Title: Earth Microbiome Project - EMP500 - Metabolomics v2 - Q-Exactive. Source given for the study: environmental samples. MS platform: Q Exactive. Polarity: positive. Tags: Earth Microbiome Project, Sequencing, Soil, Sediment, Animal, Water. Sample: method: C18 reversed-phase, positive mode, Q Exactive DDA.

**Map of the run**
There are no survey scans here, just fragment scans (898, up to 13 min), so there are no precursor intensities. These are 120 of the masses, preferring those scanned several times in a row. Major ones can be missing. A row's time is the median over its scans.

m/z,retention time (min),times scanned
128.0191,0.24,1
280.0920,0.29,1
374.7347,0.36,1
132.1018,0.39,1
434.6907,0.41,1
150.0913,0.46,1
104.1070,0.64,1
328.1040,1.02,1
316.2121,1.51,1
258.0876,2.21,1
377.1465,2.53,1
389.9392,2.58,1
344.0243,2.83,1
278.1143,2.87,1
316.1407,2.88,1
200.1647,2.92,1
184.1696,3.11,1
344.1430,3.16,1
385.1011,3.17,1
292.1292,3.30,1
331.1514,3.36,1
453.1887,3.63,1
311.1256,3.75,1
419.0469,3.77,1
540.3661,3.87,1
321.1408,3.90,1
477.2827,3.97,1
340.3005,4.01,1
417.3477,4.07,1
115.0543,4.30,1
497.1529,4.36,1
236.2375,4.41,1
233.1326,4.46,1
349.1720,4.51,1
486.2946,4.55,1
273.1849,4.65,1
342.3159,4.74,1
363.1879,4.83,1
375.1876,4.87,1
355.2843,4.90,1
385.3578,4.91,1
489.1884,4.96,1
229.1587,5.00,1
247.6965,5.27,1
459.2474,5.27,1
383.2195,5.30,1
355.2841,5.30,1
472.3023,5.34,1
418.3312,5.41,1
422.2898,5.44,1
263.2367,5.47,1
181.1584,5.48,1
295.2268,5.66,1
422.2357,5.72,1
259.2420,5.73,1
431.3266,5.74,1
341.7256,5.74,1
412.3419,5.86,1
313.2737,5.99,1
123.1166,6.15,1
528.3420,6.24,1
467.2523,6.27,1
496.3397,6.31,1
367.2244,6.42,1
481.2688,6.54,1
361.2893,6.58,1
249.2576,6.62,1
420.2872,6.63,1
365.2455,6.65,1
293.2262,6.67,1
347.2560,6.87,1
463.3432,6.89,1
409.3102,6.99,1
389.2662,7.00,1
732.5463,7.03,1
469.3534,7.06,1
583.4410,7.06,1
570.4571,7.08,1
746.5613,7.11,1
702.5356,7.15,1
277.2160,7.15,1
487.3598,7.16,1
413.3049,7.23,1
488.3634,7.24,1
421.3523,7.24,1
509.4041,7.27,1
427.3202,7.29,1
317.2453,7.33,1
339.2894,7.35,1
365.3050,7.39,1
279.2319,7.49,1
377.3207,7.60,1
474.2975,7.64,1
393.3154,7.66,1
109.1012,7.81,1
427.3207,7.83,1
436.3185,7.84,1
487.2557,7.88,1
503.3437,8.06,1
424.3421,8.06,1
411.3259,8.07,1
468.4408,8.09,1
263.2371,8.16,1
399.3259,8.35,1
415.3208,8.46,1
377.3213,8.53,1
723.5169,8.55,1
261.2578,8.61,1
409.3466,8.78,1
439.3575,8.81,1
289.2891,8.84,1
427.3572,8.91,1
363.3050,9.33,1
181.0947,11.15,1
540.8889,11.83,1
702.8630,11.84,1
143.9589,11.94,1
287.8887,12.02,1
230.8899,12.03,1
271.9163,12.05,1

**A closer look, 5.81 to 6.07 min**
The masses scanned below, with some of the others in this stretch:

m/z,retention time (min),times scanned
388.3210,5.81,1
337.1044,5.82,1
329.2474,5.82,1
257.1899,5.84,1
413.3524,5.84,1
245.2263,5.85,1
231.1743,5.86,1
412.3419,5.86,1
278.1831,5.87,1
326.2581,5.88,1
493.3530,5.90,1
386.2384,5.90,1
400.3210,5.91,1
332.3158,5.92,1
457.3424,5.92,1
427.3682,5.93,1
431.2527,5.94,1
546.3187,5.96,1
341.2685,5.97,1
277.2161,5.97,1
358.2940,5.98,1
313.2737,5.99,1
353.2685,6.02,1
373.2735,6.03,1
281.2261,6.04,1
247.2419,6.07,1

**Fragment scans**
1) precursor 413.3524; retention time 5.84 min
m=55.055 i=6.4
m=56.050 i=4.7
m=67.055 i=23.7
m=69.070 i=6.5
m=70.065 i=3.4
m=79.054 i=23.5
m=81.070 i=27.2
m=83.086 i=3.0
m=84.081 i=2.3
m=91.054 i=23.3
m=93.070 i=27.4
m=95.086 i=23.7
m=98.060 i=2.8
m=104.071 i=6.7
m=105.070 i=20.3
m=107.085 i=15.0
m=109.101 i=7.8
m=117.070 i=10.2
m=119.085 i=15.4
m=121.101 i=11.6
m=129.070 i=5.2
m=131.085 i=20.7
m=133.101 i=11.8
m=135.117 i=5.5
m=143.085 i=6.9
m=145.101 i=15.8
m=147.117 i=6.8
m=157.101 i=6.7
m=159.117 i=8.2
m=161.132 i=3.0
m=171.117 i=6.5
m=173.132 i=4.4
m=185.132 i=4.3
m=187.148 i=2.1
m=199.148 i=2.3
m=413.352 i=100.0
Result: Formula candidates: C27H45N2O+, score 0.76. The first would be C27H44N2O as [M+H]+. Under C27H45N2O+: assigned product ions: 199.148 C15H19+, 187.148 C14H19+, 185.132 C14H17+, 173.132 C13H17+, 171.117 C13H15+, 161.132 C12H17+, 159.117 C12H15+, 157.101 C12H13+, 147.117 C11H15+, 145.101 C11H13+, 143.085 C11H11+, 135.117 C10H15+, 133.101 C10H13+, 131.085 C10H11+, 129.070 C10H9+, 119.085 C9H11+, 117.070 C9H9+, 109.101 C8H13+, 107.085 C8H11+, 105.070 C8H9+, 98.060 C5H8NO+, 95.086 C7H11+, 93.070 C7H9+, 91.054 C7H7+, 84.081 C5H10N+, 83.086 C6H11+, 81.070 C6H9+, 79.054 C6H7+, 70.065 C4H8N+, 69.070 C5H9+, 67.055 C5H7+, 56.050 C3H6N+, 55.055 C4H7+. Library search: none.

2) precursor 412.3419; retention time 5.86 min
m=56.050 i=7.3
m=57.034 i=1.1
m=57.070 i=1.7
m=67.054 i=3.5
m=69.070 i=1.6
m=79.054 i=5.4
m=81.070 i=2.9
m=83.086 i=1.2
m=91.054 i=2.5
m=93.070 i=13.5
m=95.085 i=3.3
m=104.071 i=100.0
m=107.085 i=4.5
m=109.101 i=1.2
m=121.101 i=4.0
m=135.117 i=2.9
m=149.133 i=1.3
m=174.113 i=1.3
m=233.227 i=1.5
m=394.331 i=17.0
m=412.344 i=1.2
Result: The ion is C24H46NO4+. (p = 0.99).
Fragment ions:
  56.050: C3H6N+
  79.054: C6H7+
  93.070: C7H9+
  104.071: C4H10NO2+
  107.085: C8H11+
  394.331: C24H44NO3+ (loss of H2O)
  412.344: C24H46NO4+ precursor

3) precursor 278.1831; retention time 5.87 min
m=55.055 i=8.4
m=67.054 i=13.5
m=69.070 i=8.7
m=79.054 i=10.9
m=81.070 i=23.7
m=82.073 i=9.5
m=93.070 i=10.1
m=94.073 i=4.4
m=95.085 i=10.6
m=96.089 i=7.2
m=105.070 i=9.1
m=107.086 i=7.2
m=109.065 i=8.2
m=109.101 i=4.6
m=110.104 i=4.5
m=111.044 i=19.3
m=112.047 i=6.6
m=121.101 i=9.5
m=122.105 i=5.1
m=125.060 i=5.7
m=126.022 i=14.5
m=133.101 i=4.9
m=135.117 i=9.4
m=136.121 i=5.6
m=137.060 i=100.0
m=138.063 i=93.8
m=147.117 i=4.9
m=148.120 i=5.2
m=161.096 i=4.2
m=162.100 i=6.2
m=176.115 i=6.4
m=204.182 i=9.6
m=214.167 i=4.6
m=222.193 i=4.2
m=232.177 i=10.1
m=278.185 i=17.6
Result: Best ion formula, uncertain: C17H25O3+. What was isolated is the M+1 isotope of that ion. (p = 0.68)

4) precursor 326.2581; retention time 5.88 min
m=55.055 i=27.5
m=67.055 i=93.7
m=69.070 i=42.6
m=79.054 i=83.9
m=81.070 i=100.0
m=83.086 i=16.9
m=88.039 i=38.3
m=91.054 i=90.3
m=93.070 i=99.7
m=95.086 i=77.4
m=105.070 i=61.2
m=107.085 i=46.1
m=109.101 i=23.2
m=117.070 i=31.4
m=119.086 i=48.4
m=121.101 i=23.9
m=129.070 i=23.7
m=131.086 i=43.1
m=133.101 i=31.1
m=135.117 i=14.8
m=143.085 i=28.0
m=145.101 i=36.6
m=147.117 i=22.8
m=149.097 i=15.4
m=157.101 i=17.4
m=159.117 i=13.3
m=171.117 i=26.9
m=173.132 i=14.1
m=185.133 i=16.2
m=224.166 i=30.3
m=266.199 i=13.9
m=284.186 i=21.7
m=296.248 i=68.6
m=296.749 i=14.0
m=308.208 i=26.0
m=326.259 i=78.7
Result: Neutral losses: CH2O to 296.248. Fragments with one fitting formula: 173.132 C13H17+, 171.117 C13H15+, 159.117 C12H15+, 157.101 C12H13+, 147.117 C11H15+, 145.101 C11H13+, 143.085 C11H11+, 135.117 C10H15+, 133.101 C10H13+, 131.086 C10H11+, 129.070 C10H9+, 119.086 C9H11+, 117.070 C9H9+, 109.101 C8H13+, 107.085 C8H11+, 105.070 C8H9+, 95.086 C7H11+, 93.070 C7H9+, 91.054 C7H7+, 88.039 C3H6NO2+, 83.086 C6H11+, 81.070 C6H9+, 79.054 C6H7+, 69.070 C5H9+, 67.055 C5H7+, 55.055 C4H7+. No confident formula. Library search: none.

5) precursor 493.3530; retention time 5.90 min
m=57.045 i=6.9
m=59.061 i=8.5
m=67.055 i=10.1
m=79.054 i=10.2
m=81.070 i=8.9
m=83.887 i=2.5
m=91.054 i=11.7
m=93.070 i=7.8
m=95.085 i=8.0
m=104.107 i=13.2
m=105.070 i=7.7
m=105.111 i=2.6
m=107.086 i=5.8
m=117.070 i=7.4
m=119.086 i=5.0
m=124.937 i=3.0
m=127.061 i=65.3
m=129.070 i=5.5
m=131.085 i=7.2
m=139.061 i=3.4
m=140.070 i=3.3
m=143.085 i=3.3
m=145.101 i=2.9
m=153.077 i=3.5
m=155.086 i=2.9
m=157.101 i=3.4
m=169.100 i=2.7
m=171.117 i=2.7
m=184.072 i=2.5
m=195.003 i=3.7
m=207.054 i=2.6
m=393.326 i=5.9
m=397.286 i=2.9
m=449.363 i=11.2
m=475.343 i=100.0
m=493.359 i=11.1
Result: Neutral losses: H2O to 475.343, CO2 to 449.363. Fragments with one fitting formula: 131.085 C10H11+, 129.070 C10H9+, 119.086 C9H11+, 117.070 C9H9+, 107.086 C8H11+, 105.070 C8H9+, 104.107 C5H14NO+, 95.085 C7H11+, 93.070 C7H9+, 91.054 C7H7+, 81.070 C6H9+, 79.054 C6H7+, 67.055 C5H7+, 59.061 C2H7N2+, 57.045 C2H5N2+. Formula candidates: C30H45N4O2+, score 0.33. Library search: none.

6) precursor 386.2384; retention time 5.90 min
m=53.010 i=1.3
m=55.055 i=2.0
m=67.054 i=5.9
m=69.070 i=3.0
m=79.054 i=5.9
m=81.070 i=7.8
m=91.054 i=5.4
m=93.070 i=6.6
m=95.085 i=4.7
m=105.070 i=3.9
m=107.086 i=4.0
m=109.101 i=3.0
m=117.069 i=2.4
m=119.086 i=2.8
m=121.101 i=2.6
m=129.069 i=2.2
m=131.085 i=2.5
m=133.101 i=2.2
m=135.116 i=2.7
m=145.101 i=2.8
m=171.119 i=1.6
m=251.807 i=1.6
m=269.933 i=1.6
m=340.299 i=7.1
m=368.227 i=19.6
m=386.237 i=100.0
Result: Best ion formula, uncertain: C16H36NO9+. This spectrum alone may not be enough to confirm it. (p = 0.66).
Fragment ions:
  55.055: C4H7+
  67.054: C5H7+
  69.070: C5H9+
  79.054: C6H7+
  81.070: C6H9+
  91.054: C7H7+
  93.070: C7H9+
  95.085: C7H11+
  105.070: C8H9+
  107.086: C8H11+
  109.101: C8H13+
  117.069: C9H9+
  119.086: C9H11+
  129.069: C10H9+
  131.085: C10H11+
  133.101: C10H13+
  135.116: C10H15+
  145.101: C11H13+
  368.227: C16H34NO8+ (loss of H2O)
  386.237: C16H36NO9+ precursor

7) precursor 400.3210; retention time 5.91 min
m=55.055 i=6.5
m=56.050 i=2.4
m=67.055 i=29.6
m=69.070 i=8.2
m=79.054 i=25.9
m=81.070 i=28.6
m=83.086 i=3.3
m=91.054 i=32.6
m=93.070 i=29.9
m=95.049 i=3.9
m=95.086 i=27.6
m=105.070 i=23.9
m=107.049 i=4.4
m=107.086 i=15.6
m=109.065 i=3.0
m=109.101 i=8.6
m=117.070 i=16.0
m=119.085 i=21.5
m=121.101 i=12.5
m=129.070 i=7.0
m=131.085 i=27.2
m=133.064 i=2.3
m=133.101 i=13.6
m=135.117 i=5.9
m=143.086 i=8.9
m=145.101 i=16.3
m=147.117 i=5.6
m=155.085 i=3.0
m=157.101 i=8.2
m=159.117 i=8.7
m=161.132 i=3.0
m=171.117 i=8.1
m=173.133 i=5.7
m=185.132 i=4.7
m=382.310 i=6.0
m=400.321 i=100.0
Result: The ion is C26H42NO2+. (p = 0.99).
Fragment ions:
  55.055: C4H7+
  56.050: C3H6N+
  67.055: C5H7+
  69.070: C5H9+
  79.054: C6H7+
  81.070: C6H9+
  83.086: C6H11+
  91.054: C7H7+
  93.070: C7H9+
  95.049: C6H7O+
  95.086: C7H11+
  105.070: C8H9+
  107.049: C7H7O+
  107.086: C8H11+
  109.065: C7H9O+
  109.101: C8H13+
  117.070: C9H9+
  119.085: C9H11+
  129.070: C10H9+
  131.085: C10H11+
  133.064: C9H9O+
  133.101: C10H13+
  135.117: C10H15+
  143.086: C11H11+
  145.101: C11H13+
  147.117: C11H15+
  155.085: C12H11+
  157.101: C12H13+
  159.117: C12H15+
  161.132: C12H17+
  171.117: C13H15+
  173.133: C13H17+
  185.132: C14H17+
  382.310: C26H40NO+ (loss of H2O)
  400.321: C26H42NO2+ precursor

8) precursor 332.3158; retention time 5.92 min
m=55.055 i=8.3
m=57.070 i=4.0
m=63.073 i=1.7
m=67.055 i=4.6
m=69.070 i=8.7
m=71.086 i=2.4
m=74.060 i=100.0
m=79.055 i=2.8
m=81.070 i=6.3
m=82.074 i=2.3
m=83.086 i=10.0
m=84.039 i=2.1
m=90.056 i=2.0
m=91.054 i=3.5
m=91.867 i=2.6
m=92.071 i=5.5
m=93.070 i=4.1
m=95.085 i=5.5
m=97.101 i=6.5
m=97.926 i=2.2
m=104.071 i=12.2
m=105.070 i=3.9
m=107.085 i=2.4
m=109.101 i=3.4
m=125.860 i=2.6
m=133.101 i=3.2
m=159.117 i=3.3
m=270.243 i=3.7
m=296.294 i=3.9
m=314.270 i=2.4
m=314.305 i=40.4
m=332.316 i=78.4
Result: Likely formula C19H41NO3 ([M+H]+, ion C19H42NO3+). (p = 0.91).
Fragment ions:
  55.055: C4H7+
  67.055: C5H7+
  69.070: C5H9+
  74.060: C3H8NO+
  81.070: C6H9+
  83.086: C6H11+
  92.071: C3H10NO2+
  93.070: C7H9+
  95.085: C7H11+
  97.101: C7H13+
  104.071: C4H10NO2+
  314.305: C19H40NO2+ (loss of H2O)
  332.316: C19H42NO3+ precursor

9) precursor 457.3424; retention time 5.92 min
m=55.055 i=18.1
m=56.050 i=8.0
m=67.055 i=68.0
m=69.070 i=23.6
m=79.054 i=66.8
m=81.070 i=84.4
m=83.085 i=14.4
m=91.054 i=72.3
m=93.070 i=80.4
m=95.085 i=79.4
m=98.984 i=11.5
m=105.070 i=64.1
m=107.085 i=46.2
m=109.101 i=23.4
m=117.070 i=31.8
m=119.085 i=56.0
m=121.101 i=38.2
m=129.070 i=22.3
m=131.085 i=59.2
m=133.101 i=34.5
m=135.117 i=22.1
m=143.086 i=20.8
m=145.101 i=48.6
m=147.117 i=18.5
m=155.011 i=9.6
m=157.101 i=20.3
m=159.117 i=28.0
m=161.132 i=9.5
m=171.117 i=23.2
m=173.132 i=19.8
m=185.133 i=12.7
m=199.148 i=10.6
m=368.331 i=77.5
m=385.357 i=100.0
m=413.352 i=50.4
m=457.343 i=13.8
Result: Best ion formula, uncertain: C28H45N2O3+. (p = 0.53).
Fragment ions:
  55.055: C4H7+
  56.050: C3H6N+
  67.055: C5H7+
  69.070: C5H9+
  79.054: C6H7+
  81.070: C6H9+
  83.085: C6H11+
  91.054: C7H7+
  93.070: C7H9+
  95.085: C7H11+
  105.070: C8H9+
  107.085: C8H11+
  109.101: C8H13+
  117.070: C9H9+
  119.085: C9H11+
  129.070: C10H9+
  131.085: C10H11+
  133.101: C10H13+
  135.117: C10H15+
  143.086: C11H11+
  145.101: C11H13+
  147.117: C11H15+
  157.101: C12H13+
  159.117: C12H15+
  161.132: C12H17+
  171.117: C13H15+
  173.132: C13H17+
  185.133: C14H17+
  199.148: C15H19+
  368.331: C26H42N+ (loss of C2H3NO3)
  385.357: C26H45N2+ (loss of C2O3)
  413.352: C27H45N2O+ (loss of CO2)
  457.343: C28H45N2O3+ precursor

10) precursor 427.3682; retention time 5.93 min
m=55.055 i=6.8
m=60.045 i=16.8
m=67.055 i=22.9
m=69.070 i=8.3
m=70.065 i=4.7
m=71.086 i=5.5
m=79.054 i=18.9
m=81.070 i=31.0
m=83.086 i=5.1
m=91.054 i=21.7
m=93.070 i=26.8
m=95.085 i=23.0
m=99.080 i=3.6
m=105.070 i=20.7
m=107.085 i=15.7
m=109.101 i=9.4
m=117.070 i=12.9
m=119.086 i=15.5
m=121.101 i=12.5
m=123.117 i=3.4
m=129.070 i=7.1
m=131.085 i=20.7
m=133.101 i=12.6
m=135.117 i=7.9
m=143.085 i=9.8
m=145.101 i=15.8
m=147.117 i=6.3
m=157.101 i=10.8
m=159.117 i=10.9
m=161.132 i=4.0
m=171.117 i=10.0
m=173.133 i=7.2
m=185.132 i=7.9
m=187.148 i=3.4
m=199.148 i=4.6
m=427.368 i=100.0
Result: Formula candidates: C28H47N2O+, score 0.78. The first would be C28H46N2O as [M+H]+. Under C28H47N2O+: peaks explained: 199.148 C15H19+, 187.148 C14H19+, 185.132 C14H17+, 173.133 C13H17+, 171.117 C13H15+, 161.132 C12H17+, 159.117 C12H15+, 157.101 C12H13+, 147.117 C11H15+, 145.101 C11H13+, 143.085 C11H11+, 135.117 C10H15+, 133.101 C10H13+, 131.085 C10H11+, 129.070 C10H9+, 123.117 C9H15+, 119.086 C9H11+, 117.070 C9H9+, 109.101 C8H13+, 107.085 C8H11+, 105.070 C8H9+, 99.080 C6H11O+, 95.085 C7H11+, 93.070 C7H9+, 91.054 C7H7+, 83.086 C6H11+, 81.070 C6H9+, 79.054 C6H7+, 71.086 C5H11+, 70.065 C4H8N+, 69.070 C5H9+, 67.055 C5H7+, 60.045 C2H6NO+, 55.055 C4H7+. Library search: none.

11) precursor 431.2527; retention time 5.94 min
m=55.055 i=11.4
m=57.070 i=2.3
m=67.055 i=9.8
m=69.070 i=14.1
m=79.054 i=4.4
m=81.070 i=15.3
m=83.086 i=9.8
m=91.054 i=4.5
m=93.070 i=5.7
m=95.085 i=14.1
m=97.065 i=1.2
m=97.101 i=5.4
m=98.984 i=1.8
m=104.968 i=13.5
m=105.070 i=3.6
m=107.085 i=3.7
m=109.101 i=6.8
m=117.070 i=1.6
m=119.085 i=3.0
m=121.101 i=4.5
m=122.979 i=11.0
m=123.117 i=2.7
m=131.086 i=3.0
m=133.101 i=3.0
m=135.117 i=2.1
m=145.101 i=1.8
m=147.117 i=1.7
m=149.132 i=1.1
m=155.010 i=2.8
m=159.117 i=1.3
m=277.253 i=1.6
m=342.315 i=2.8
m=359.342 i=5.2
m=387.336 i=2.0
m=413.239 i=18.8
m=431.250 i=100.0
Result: Fragments with one fitting formula: 159.117 C12H15+, 149.132 C11H17+, 147.117 C11H15+, 145.101 C11H13+, 135.117 C10H15+, 133.101 C10H13+, 131.086 C10H11+, 123.117 C9H15+, 119.085 C9H11+, 117.070 C9H9+, 109.101 C8H13+, 107.085 C8H11+, 105.070 C8H9+, 97.101 C7H13+, 97.065 C6H9O+, 95.085 C7H11+, 93.070 C7H9+, 91.054 C7H7+, 83.086 C6H11+, 81.070 C6H9+, 79.054 C6H7+, 69.070 C5H9+, 67.055 C5H7+, 57.070 C4H9+, 55.055 C4H7+. No confident formula. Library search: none.

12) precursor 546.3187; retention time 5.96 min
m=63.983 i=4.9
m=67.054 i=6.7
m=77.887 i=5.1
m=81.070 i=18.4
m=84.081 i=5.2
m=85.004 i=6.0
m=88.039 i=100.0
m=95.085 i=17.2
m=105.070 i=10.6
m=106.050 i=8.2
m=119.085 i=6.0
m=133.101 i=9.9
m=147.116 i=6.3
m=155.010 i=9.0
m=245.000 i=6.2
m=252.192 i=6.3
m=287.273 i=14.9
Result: Fragments with one fitting formula: 147.116 C11H15+, 133.101 C10H13+, 119.085 C9H11+, 106.050 C3H8NO3+, 105.070 C8H9+, 95.085 C7H11+, 88.039 C3H6NO2+, 84.081 C5H10N+, 81.070 C6H9+, 67.054 C5H7+. No confident formula. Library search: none.

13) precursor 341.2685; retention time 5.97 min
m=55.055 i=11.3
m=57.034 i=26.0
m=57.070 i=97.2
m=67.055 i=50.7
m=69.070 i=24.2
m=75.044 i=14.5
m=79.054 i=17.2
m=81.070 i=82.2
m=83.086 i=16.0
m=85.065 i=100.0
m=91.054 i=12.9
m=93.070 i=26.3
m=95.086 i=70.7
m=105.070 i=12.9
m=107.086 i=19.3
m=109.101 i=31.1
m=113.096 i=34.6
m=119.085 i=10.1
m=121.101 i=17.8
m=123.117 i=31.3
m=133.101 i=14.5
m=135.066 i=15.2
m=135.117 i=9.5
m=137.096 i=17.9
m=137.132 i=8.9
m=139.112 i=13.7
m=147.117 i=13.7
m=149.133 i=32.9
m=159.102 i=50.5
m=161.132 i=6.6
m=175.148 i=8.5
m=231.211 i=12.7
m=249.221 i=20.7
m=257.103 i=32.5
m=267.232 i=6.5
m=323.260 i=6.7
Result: A weak lead: MG 17:2, C20H36O4, [M+H]+. (p = 0.70).
Fragment ions:
  55.055: C4H7+
  57.034: C3H5O+
  57.070: C4H9+
  67.055: C5H7+
  69.070: C5H9+
  75.044: C3H7O2+
  79.054: C6H7+
  81.070: C6H9+
  83.086: C6H11+
  85.065: C5H9O+
  91.054: C7H7+
  93.070: C7H9+
  95.086: C7H11+
  105.070: C8H9+
  107.086: C8H11+
  109.101: C8H13+
  113.096: C7H13O+
  119.085: C9H11+
  123.117: C9H15+
  133.101: C10H13+
  135.117: C10H15+
  137.096: C9H13O+
  137.132: C10H17+
  139.112: C9H15O+
  147.117: C11H15+
  149.133: C11H17+ (loss of C9H20O4)
  159.102: C8H15O3+ (loss of C12H22O)
  161.132: C12H17+
  175.148: C13H19+
  231.211: C17H27+
  249.221: C17H29O+ (loss of C3H8O3)
  267.232: C17H31O2+ (loss of C3H6O2)

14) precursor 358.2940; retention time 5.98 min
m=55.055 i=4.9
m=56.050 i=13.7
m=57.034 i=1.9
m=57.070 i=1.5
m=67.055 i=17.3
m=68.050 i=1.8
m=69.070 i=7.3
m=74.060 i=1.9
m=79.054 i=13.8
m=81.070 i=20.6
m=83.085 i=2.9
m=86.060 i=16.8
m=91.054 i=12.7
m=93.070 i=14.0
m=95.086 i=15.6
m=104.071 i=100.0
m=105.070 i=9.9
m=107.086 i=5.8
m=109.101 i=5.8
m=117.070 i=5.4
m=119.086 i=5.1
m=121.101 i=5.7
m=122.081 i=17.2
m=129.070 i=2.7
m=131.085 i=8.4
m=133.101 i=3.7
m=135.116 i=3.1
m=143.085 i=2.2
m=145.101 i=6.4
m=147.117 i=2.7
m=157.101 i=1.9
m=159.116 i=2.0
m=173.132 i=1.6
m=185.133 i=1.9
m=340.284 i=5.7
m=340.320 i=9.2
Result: Best ion formula, uncertain: C20H40NO4+. This scan alone may not settle the call. (p = 0.81).
Fragment ions:
  55.055: C4H7+
  56.050: C3H6N+
  67.055: C5H7+
  69.070: C5H9+
  79.054: C6H7+
  81.070: C6H9+
  86.060: C4H8NO+
  91.054: C7H7+
  93.070: C7H9+
  95.086: C7H11+
  104.071: C4H10NO2+
  105.070: C8H9+
  107.086: C8H11+
  109.101: C8H13+
  117.070: C9H9+
  119.086: C9H11+
  122.081: C4H12NO3+
  131.085: C10H11+
  145.101: C11H13+
  340.284: C20H38NO3+ (loss of H2O)

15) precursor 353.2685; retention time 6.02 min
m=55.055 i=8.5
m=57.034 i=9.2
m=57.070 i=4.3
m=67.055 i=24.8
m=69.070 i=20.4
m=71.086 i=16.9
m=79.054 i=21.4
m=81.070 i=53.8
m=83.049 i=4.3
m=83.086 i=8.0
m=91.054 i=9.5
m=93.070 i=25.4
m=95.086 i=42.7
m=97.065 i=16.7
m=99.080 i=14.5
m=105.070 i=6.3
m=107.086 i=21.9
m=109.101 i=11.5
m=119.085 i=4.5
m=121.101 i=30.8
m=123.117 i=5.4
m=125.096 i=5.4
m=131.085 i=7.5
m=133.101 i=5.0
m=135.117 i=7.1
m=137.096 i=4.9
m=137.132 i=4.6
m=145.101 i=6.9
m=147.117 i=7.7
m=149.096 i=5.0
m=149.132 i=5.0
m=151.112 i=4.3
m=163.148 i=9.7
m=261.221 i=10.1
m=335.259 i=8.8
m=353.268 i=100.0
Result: A weak lead: MG 18:3, C21H36O4, [M+H]+. (p = 0.55).
Fragment ions:
  55.055: C4H7+
  57.034: C3H5O+
  57.070: C4H9+
  67.055: C5H7+
  69.070: C5H9+
  71.086: C5H11+
  79.054: C6H7+
  81.070: C6H9+
  83.049: C5H7O+
  83.086: C6H11+
  91.054: C7H7+
  93.070: C7H9+
  95.086: C7H11+
  97.065: C6H9O+
  99.080: C6H11O+
  105.070: C8H9+
  107.086: C8H11+
  109.101: C8H13+
  119.085: C9H11+
  123.117: C9H15+
  125.096: C8H13O+
  131.085: C10H11+
  133.101: C10H13+
  135.117: C10H15+
  137.096: C9H13O+
  137.132: C10H17+
  145.101: C11H13+
  147.117: C11H15+
  149.096: C10H13O+
  149.132: C11H17+
  151.112: C10H15O+
  163.148: C12H19+ (loss of C9H18O4)
  261.221: C18H29O+ (loss of C3H8O3)
  335.259: C21H35O3+ (loss of H2O)
  353.268: C21H37O4+ precursor

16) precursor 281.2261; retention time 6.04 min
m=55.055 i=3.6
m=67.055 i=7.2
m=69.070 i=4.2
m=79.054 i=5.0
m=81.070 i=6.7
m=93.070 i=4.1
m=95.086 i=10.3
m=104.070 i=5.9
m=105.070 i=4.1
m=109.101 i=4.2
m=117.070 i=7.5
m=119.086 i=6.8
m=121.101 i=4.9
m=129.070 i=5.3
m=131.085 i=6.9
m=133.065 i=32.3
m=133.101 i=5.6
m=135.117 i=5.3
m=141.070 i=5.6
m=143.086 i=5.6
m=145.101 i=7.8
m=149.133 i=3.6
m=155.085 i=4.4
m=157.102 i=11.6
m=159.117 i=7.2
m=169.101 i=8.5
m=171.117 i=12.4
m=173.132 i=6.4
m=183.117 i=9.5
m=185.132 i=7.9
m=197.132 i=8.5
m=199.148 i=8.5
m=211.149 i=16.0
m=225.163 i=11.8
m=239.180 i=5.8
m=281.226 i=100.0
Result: Neutral losses: C3H6 to 239.180, C4H8 to 225.163. Fragments with one fitting formula: 173.132 C13H17+, 171.117 C13H15+, 169.101 C13H13+, 159.117 C12H15+, 157.102 C12H13+, 155.085 C12H11+, 149.133 C11H17+, 145.101 C11H13+, 141.070 C11H9+, 135.117 C10H15+, 133.101 C10H13+, 131.085 C10H11+, 129.070 C10H9+, 119.086 C9H11+, 117.070 C9H9+, 109.101 C8H13+, 105.070 C8H9+, 95.086 C7H11+, 93.070 C7H9+, 81.070 C6H9+, 79.054 C6H7+, 69.070 C5H9+, 67.055 C5H7+, 55.055 C4H7+. No confident formula. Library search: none.

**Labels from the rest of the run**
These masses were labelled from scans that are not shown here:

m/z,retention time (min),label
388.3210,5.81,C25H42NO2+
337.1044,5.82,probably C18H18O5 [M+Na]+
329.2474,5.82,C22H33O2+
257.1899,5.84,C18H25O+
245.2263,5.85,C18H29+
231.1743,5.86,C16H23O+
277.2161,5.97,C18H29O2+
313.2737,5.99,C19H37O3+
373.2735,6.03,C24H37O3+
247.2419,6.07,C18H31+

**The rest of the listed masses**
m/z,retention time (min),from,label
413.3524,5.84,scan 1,unlabelled
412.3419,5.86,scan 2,C24H46NO4+
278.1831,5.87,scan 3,perhaps an isotope peak of C17H25O3+
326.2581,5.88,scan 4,unlabelled
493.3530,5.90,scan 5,unlabelled
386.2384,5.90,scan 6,tentatively C16H36NO9+
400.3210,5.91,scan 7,C26H42NO2+
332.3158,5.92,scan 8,probably C19H41NO3 [M+H]+
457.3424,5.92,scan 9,tentatively C28H45N2O3+
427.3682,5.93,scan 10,unlabelled
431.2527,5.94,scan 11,unlabelled
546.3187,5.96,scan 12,unlabelled
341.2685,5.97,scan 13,"tentatively MG 17:2, C20H36O4 [M+H]+"
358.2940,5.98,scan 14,tentatively C20H40NO4+
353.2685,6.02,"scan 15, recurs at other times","tentatively MG 18:3, C21H36O4 [M+H]+ (perhaps background, or a peak's tail)"
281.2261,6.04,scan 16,unlabelled